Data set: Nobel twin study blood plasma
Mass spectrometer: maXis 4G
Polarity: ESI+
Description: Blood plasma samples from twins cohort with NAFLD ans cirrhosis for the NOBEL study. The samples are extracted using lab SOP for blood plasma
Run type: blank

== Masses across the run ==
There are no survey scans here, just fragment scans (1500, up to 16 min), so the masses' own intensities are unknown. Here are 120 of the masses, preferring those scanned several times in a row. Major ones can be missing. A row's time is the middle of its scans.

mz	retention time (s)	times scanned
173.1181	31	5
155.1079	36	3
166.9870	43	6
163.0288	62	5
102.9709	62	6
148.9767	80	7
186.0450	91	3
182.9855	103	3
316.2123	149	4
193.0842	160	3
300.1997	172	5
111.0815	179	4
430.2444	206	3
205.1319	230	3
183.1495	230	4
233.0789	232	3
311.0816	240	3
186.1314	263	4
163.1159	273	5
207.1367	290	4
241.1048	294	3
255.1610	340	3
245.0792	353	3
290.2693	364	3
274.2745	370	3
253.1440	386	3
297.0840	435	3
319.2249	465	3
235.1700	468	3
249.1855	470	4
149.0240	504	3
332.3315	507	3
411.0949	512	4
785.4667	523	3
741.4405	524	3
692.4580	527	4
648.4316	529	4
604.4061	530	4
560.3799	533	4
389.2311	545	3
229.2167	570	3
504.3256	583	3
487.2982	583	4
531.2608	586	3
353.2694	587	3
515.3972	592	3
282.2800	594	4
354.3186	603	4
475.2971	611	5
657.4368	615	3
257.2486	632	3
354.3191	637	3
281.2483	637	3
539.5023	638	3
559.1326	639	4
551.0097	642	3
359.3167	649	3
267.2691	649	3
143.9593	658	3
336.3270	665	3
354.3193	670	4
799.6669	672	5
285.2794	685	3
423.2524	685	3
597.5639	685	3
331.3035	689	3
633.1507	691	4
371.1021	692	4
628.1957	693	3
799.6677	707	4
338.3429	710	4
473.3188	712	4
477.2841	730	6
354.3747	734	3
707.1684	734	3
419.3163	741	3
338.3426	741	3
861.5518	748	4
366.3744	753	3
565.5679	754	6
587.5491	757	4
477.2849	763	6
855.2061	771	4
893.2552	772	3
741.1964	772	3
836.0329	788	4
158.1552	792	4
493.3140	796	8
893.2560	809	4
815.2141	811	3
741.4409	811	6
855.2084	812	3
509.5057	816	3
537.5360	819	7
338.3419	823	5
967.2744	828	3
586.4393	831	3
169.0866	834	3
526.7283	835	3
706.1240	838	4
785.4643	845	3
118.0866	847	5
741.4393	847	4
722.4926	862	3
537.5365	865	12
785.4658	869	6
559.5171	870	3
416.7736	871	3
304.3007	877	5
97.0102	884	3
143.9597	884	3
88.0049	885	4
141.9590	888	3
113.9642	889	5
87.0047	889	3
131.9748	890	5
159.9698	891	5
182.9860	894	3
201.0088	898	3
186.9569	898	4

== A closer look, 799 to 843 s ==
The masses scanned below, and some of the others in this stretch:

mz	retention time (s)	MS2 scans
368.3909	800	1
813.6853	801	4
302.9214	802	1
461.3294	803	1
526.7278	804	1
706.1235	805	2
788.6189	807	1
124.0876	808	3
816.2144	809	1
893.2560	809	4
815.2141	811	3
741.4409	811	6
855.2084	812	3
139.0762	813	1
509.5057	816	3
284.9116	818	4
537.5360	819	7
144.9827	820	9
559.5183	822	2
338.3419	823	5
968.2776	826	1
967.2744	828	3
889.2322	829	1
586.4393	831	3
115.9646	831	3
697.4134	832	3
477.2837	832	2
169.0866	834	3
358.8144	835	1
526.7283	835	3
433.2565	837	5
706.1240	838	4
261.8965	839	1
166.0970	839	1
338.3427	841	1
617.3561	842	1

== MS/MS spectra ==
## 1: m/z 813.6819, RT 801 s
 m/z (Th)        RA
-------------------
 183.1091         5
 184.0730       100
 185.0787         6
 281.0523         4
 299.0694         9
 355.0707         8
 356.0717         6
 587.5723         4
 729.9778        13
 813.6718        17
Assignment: SM 42:2;O2, C47H93N2O6P, [M+H]+; sphingomyelin by its class-specific fragments.
Assigned peaks: m/z 184.0730 C5H15NO4P+

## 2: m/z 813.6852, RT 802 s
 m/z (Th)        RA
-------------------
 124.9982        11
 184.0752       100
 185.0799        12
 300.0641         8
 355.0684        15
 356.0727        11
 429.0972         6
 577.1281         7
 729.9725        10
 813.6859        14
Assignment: Probably SM 42:2;O2, C47H93N2O6P, as [M+H]+. Confidence 0.78.
Assigned peaks: m/z 124.9982 C4HN2O3+; m/z 184.0752 C12H10NO+; m/z 813.6859 precursor

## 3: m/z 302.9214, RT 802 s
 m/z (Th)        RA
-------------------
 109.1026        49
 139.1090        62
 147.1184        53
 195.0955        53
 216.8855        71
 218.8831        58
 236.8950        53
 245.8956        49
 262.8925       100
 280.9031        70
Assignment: Reads as inorganic or metal-containing ion. Confidence 0.65.

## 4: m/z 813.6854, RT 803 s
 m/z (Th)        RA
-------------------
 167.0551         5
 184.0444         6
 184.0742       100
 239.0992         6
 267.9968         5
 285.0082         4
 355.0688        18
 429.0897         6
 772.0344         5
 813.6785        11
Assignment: SM 42:2;O2, C47H93N2O6P, [M+H]+; sphingomyelin by its class-specific fragments.
Assigned peaks: m/z 184.0742 C5H15NO4P+; m/z 813.6785 precursor

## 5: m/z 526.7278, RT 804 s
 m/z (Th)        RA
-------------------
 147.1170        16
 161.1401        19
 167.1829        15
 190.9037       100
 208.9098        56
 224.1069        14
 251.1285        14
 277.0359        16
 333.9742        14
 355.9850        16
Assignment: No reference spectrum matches. No formula scored well. Low-mass fragments fit 161.1401 C6H17N4O+, 147.1170 C11H15+.

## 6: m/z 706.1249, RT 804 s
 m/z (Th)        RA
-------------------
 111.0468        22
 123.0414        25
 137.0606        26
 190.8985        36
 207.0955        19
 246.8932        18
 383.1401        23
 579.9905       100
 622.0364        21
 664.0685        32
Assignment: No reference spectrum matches. No formula scored well.

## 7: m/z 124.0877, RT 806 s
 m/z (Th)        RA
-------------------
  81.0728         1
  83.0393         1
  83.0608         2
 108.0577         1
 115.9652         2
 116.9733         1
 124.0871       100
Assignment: Ion formula probably C6H10N3+. A better scan would help confirm this.

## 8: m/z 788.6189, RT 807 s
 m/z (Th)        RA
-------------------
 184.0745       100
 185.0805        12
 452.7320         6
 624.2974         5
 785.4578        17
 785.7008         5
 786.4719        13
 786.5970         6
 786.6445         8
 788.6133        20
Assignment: [M+H]+ of PC 36:1, C44H86NO8P (rule-based lipid annotation).

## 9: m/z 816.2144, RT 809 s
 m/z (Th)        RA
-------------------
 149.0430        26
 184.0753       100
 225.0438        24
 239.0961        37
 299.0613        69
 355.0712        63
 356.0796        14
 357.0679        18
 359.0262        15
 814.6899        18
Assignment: Reads as siloxane background ion. Confidence 0.95.

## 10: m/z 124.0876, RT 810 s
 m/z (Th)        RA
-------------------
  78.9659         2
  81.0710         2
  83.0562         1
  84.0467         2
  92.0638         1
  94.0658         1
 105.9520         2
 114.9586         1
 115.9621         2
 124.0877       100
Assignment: Ion formula probably C6H10N3+. A better scan would help confirm this.

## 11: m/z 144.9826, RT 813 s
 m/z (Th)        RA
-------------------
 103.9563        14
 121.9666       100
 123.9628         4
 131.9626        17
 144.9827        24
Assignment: Reads as inorganic or metal-containing ion. A better scan would help confirm this. Confidence 0.74.

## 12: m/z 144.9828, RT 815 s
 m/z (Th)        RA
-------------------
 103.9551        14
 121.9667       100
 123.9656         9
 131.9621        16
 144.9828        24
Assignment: Reads as inorganic or metal-containing ion. Confidence 0.80.

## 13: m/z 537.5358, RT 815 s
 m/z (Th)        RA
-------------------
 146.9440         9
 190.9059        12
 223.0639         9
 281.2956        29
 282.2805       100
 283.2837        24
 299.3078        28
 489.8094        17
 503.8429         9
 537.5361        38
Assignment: C34H69N2O2+; most likely C34H68N2O2 as [M+H]+. No structure assigned. Confidence 0.73.
Assigned peaks: m/z 281.2956 C18H37N2+; m/z 282.2805 C18H36NO+; m/z 537.5361 precursor
Structure candidates for C34H68N2O2 [M+H]+, most likely first: 0.29 N-[2-(hexadecanoylamino)ethyl]hexadecanamide, CCCCCCCCCCCCCCCC(=O)NCCNC(=O)CCCCCCCCCCCCCCC; 0.08 2-hexyl-N-[2-(2-hexyldecanoylamino)ethyl]decanamide, CCCCCCCCC(CCCCCC)C(=O)NCCNC(=O)C(CCCCCC)CCCCCCCC; 0.63 something else

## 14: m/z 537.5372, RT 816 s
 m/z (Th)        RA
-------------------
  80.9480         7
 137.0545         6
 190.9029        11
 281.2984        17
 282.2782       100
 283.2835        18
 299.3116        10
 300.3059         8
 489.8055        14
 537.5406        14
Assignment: Ion formula probably C34H69N2O2+. Confidence 0.58.
Assigned peaks: m/z 282.2782 C18H36NO+; m/z 537.5406 precursor
Structure candidates for C34H68N2O2 [M+H]+, most likely first: 0.37 N-[2-(hexadecanoylamino)ethyl]hexadecanamide, CCCCCCCCCCCCCCCC(=O)NCCNC(=O)CCCCCCCCCCCCCCC; 0.63 something else

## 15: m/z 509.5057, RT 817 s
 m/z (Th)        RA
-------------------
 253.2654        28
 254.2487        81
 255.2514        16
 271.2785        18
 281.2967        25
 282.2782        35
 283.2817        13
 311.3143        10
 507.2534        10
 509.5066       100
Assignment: Ion formula probably C32H65N2O2+. A better scan would help confirm this.

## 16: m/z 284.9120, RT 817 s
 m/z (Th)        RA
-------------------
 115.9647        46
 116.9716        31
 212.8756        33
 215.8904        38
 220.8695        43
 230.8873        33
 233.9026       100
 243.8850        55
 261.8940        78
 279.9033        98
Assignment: Reads as inorganic or metal-containing ion. Confidence 0.65.

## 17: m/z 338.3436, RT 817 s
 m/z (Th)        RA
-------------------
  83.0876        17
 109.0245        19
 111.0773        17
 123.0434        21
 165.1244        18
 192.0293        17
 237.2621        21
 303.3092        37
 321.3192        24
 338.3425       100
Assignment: Ion formula probably C22H44NO+. A better scan would help confirm this. Much of the strong signal is not assigned to this ion.

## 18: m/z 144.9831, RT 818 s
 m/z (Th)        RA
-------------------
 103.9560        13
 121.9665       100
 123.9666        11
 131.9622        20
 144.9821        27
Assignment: Reads as chromium adduct ion (CrC2H7NO3+). A better scan would help confirm this. Confidence 0.84.

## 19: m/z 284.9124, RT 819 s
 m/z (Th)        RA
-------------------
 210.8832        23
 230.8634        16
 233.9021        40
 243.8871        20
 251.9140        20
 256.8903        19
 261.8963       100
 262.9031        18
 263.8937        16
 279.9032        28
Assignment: Reads as inorganic or metal-containing ion. Confidence 0.65.

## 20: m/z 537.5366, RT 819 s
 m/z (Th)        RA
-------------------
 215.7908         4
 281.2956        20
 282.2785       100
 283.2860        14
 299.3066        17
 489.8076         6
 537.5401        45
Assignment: [M+H]+ of C34H68N2O2; a weak lead is N-[2-(hexadecanoylamino)ethyl]hexadecanamide, CCCCCCCCCCCCCCCC(=O)NCCNC(=O)CCCCCCCCCCCCCCC or something close to it. Confidence 0.68.
Assigned peaks: m/z 281.2956 C18H37N2+; m/z 282.2785 C18H36NO+; m/z 299.3066 C18H39N2O+; m/z 537.5401 precursor

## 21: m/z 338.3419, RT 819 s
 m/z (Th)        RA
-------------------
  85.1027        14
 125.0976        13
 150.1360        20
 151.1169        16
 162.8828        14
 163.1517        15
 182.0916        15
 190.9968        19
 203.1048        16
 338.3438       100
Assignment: Ion formula probably C22H44NO+. A better scan would help confirm this. Much of the strong signal is not assigned to this ion.

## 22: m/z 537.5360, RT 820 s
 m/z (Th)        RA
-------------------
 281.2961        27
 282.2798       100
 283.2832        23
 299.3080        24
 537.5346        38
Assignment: Ion formula probably C34H69N2O2+. A better scan would help confirm this. Confidence 0.82.
Assigned peaks: m/z 281.2961 C18H37N2+; m/z 282.2798 C18H36NO+; m/z 537.5346 precursor
Structure candidates for C34H68N2O2 [M+H]+, most likely first: 0.21 N-[2-(hexadecanoylamino)ethyl]hexadecanamide, CCCCCCCCCCCCCCCC(=O)NCCNC(=O)CCCCCCCCCCCCCCC; 0.05 2-hexyl-N-[2-(2-hexyldecanoylamino)ethyl]decanamide, CCCCCCCCC(CCCCCC)C(=O)NCCNC(=O)C(CCCCCC)CCCCCCCC; 0.74 something else

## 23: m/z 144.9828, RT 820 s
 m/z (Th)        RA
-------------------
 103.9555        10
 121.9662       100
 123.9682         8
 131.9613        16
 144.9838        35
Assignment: Reads as inorganic or metal-containing ion. Confidence 0.80.

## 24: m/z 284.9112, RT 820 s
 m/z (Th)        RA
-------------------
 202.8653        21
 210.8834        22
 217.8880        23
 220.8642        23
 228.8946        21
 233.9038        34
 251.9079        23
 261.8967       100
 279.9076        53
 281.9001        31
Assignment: Reads as inorganic or metal-containing ion. Confidence 0.65.

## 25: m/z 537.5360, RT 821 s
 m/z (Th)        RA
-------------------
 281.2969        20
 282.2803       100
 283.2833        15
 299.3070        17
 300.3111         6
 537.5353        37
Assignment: [M+H]+ of C34H68N2O2; a weak lead is N-[2-(hexadecanoylamino)ethyl]hexadecanamide, CCCCCCCCCCCCCCCC(=O)NCCNC(=O)CCCCCCCCCCCCCCC or something close to it. Confidence 0.68. Likely class: Fatty Acyls.
Assigned peaks: m/z 282.2803 C18H36NO+; m/z 299.3070 C18H39N2O+; m/z 537.5353 precursor

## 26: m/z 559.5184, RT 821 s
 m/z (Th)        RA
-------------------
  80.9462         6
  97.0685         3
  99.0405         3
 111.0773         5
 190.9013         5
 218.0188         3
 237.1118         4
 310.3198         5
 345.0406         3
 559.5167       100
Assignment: Appears at about the same time as scan 20, and the two masses fit one molecule, C34H68N2O2, as [M+H]+ there and [M+Na]+ here. That would make the ion C34H68N2NaO2+.

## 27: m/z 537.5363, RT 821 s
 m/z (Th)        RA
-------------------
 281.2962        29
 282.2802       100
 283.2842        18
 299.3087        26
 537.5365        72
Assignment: [M+H]+ of C34H68N2O2; a weak lead is N-[2-(hexadecanoylamino)ethyl]hexadecanamide, CCCCCCCCCCCCCCCC(=O)NCCNC(=O)CCCCCCCCCCCCCCC or something close to it. Confidence 0.68. Likely class: Fatty Acyls.
Assigned peaks: m/z 281.2962 C18H37N2+; m/z 282.2802 C18H36NO+; m/z 537.5365 precursor

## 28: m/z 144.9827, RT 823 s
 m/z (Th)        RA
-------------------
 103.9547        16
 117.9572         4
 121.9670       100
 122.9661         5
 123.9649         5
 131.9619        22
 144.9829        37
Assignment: Reads as inorganic or metal-containing ion. Confidence 0.80.

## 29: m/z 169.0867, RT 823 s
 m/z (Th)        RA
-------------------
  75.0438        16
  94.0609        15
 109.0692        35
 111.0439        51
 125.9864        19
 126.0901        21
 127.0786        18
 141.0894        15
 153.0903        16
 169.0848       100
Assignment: Ion formula C9H13O3+; adduct and structure open. A better scan would help confirm this.

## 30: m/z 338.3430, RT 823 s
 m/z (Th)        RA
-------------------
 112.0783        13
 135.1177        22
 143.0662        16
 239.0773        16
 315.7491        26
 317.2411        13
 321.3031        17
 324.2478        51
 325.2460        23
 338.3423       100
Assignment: Ion formula probably C22H44NO+. A better scan would help confirm this. Much of the strong signal is not assigned to this ion.

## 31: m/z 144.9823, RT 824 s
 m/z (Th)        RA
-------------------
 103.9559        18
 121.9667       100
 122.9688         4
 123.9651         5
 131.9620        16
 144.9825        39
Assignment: Reads as inorganic or metal-containing ion. A better scan would help confirm this. Confidence 0.78.

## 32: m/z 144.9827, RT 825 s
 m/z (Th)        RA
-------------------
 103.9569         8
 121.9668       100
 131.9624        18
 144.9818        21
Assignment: Reads as inorganic or metal-containing ion. Confidence 0.80.

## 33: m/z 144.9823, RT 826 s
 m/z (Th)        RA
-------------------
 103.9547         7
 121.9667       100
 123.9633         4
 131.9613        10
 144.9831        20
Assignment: Reads as chromium adduct ion (CrC2H7NO3+). A better scan would help confirm this. Confidence 0.79.

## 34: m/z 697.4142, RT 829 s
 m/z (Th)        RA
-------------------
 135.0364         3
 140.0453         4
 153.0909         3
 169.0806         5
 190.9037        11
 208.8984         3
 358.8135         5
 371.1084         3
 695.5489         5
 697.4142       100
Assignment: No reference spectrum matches. No formula scored well. Low-mass fragments fit 140.0453 C5H6N3O2+.

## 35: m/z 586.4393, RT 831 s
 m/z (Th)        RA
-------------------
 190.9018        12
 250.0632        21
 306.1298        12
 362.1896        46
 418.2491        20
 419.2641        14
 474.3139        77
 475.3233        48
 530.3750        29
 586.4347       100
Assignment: C36H61NO3P+; most likely C36H60NO3P as [M+H]+. No structure assigned. A better scan would help confirm this. Confidence 0.73.
Assigned peaks: m/z 250.0632 C12H13NO3P+; m/z 362.1896 C20H29NO3P+; m/z 418.2491 C24H37NO3P+ loss of C12H24; m/z 474.3139 C28H45NO3P+ loss of C8H16; m/z 475.3233 C28H46NO3P+•; m/z 530.3750 C32H53NO3P+ loss of C4H8; m/z 586.4347 precursor

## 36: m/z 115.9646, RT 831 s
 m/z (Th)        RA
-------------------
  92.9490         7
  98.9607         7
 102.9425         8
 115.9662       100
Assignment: Reads as inorganic or metal-containing ion. A better scan would help confirm this. Confidence 0.75.

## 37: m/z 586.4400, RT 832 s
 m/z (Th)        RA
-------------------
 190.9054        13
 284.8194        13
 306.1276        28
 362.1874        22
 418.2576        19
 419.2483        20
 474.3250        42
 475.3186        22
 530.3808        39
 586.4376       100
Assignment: Ion formula probably C36H61NO3P+. A better scan would help confirm this.

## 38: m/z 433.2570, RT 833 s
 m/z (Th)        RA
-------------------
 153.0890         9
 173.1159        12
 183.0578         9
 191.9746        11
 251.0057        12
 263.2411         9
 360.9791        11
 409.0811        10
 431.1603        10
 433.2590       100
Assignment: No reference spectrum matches. No formula scored well.

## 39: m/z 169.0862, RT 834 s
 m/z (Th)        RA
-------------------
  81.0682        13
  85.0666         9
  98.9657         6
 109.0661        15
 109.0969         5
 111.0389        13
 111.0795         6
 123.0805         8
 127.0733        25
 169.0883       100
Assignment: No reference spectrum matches. No formula scored well. Mass differences fit CH2O2 to 123.0805, C2H4O2 to 109.0661. Low-mass fragments fit 123.0805 C8H11O+.

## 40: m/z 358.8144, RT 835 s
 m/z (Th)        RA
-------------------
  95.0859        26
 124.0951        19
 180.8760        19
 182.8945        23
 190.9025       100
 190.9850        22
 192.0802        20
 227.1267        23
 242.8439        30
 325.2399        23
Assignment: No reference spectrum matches. No formula scored well. Low-mass fragments fit 95.0859 C7H11+.

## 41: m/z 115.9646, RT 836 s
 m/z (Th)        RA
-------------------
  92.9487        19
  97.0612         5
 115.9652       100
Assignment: Reads as inorganic or metal-containing ion. A better scan would help confirm this. Confidence 0.77.

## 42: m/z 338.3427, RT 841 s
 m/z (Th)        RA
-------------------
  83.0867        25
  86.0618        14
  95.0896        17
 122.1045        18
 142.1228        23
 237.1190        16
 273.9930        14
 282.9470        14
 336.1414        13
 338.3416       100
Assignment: Ion formula probably C22H44NO+. A better scan would help confirm this. Much of the strong signal is not assigned to this ion.

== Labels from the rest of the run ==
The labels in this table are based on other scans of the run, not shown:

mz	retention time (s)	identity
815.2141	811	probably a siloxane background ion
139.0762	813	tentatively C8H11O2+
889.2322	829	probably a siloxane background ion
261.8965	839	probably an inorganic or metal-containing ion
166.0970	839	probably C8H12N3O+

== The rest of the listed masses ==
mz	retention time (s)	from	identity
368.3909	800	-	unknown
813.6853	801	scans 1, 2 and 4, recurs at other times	SM 42:2;O2, C47H93N2O6P [M+H]+ (perhaps background, or a peak's tail)
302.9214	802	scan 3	probably an inorganic or metal-containing ion
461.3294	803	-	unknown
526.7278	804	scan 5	unknown
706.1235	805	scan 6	unknown
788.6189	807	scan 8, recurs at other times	PC 36:1, C44H86NO8P [M+H]+ (perhaps background, or a peak's tail)
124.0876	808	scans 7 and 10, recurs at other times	tentatively C6H10N3+ (perhaps background, or a peak's tail)
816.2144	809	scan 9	probably a siloxane background ion
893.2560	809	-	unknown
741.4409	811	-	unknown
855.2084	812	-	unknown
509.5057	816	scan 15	tentatively C32H65N2O2+
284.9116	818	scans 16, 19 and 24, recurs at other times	probably an inorganic or metal-containing ion (perhaps background, or a peak's tail)
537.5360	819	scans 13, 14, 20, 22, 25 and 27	tentatively N-[2-(hexadecanoylamino)ethyl]hexadecanamide or an isomer, C34H68N2O2 [M+H]+, usually a lab contaminant
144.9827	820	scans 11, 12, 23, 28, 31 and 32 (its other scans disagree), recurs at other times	probably an inorganic or metal-containing ion (perhaps background, or a peak's tail)
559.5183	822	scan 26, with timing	probably [M+Na]+ of the molecule that gives 537.5360 (tentatively N-[2-(hexadecanoylamino)ethyl]hexadecanamide or an isomer), usually a lab contaminant
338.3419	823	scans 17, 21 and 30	tentatively C22H44NO+ (the spectrum may be mixed)
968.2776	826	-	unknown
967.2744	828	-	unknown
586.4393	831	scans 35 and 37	probably C36H60NO3P [M+H]+
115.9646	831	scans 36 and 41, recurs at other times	probably an inorganic or metal-containing ion (perhaps background, or a peak's tail)
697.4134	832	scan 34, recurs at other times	unknown (perhaps background, or a peak's tail)
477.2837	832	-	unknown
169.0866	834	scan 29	probably C9H13O3+
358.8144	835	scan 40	unknown
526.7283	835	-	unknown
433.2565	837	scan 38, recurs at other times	unknown (perhaps background, or a peak's tail)
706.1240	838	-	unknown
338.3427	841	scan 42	tentatively C22H44NO+ (the spectrum may be mixed)
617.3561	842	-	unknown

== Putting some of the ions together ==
- At 819 s, 2 masses probably come from one molecule, tentatively N-[2-(hexadecanoylamino)ethyl]hexadecanamide or an isomer (C34H68N2O2), usually a lab contaminant: 537.5360 [M+H]+ and 559.5183 [M+Na]+.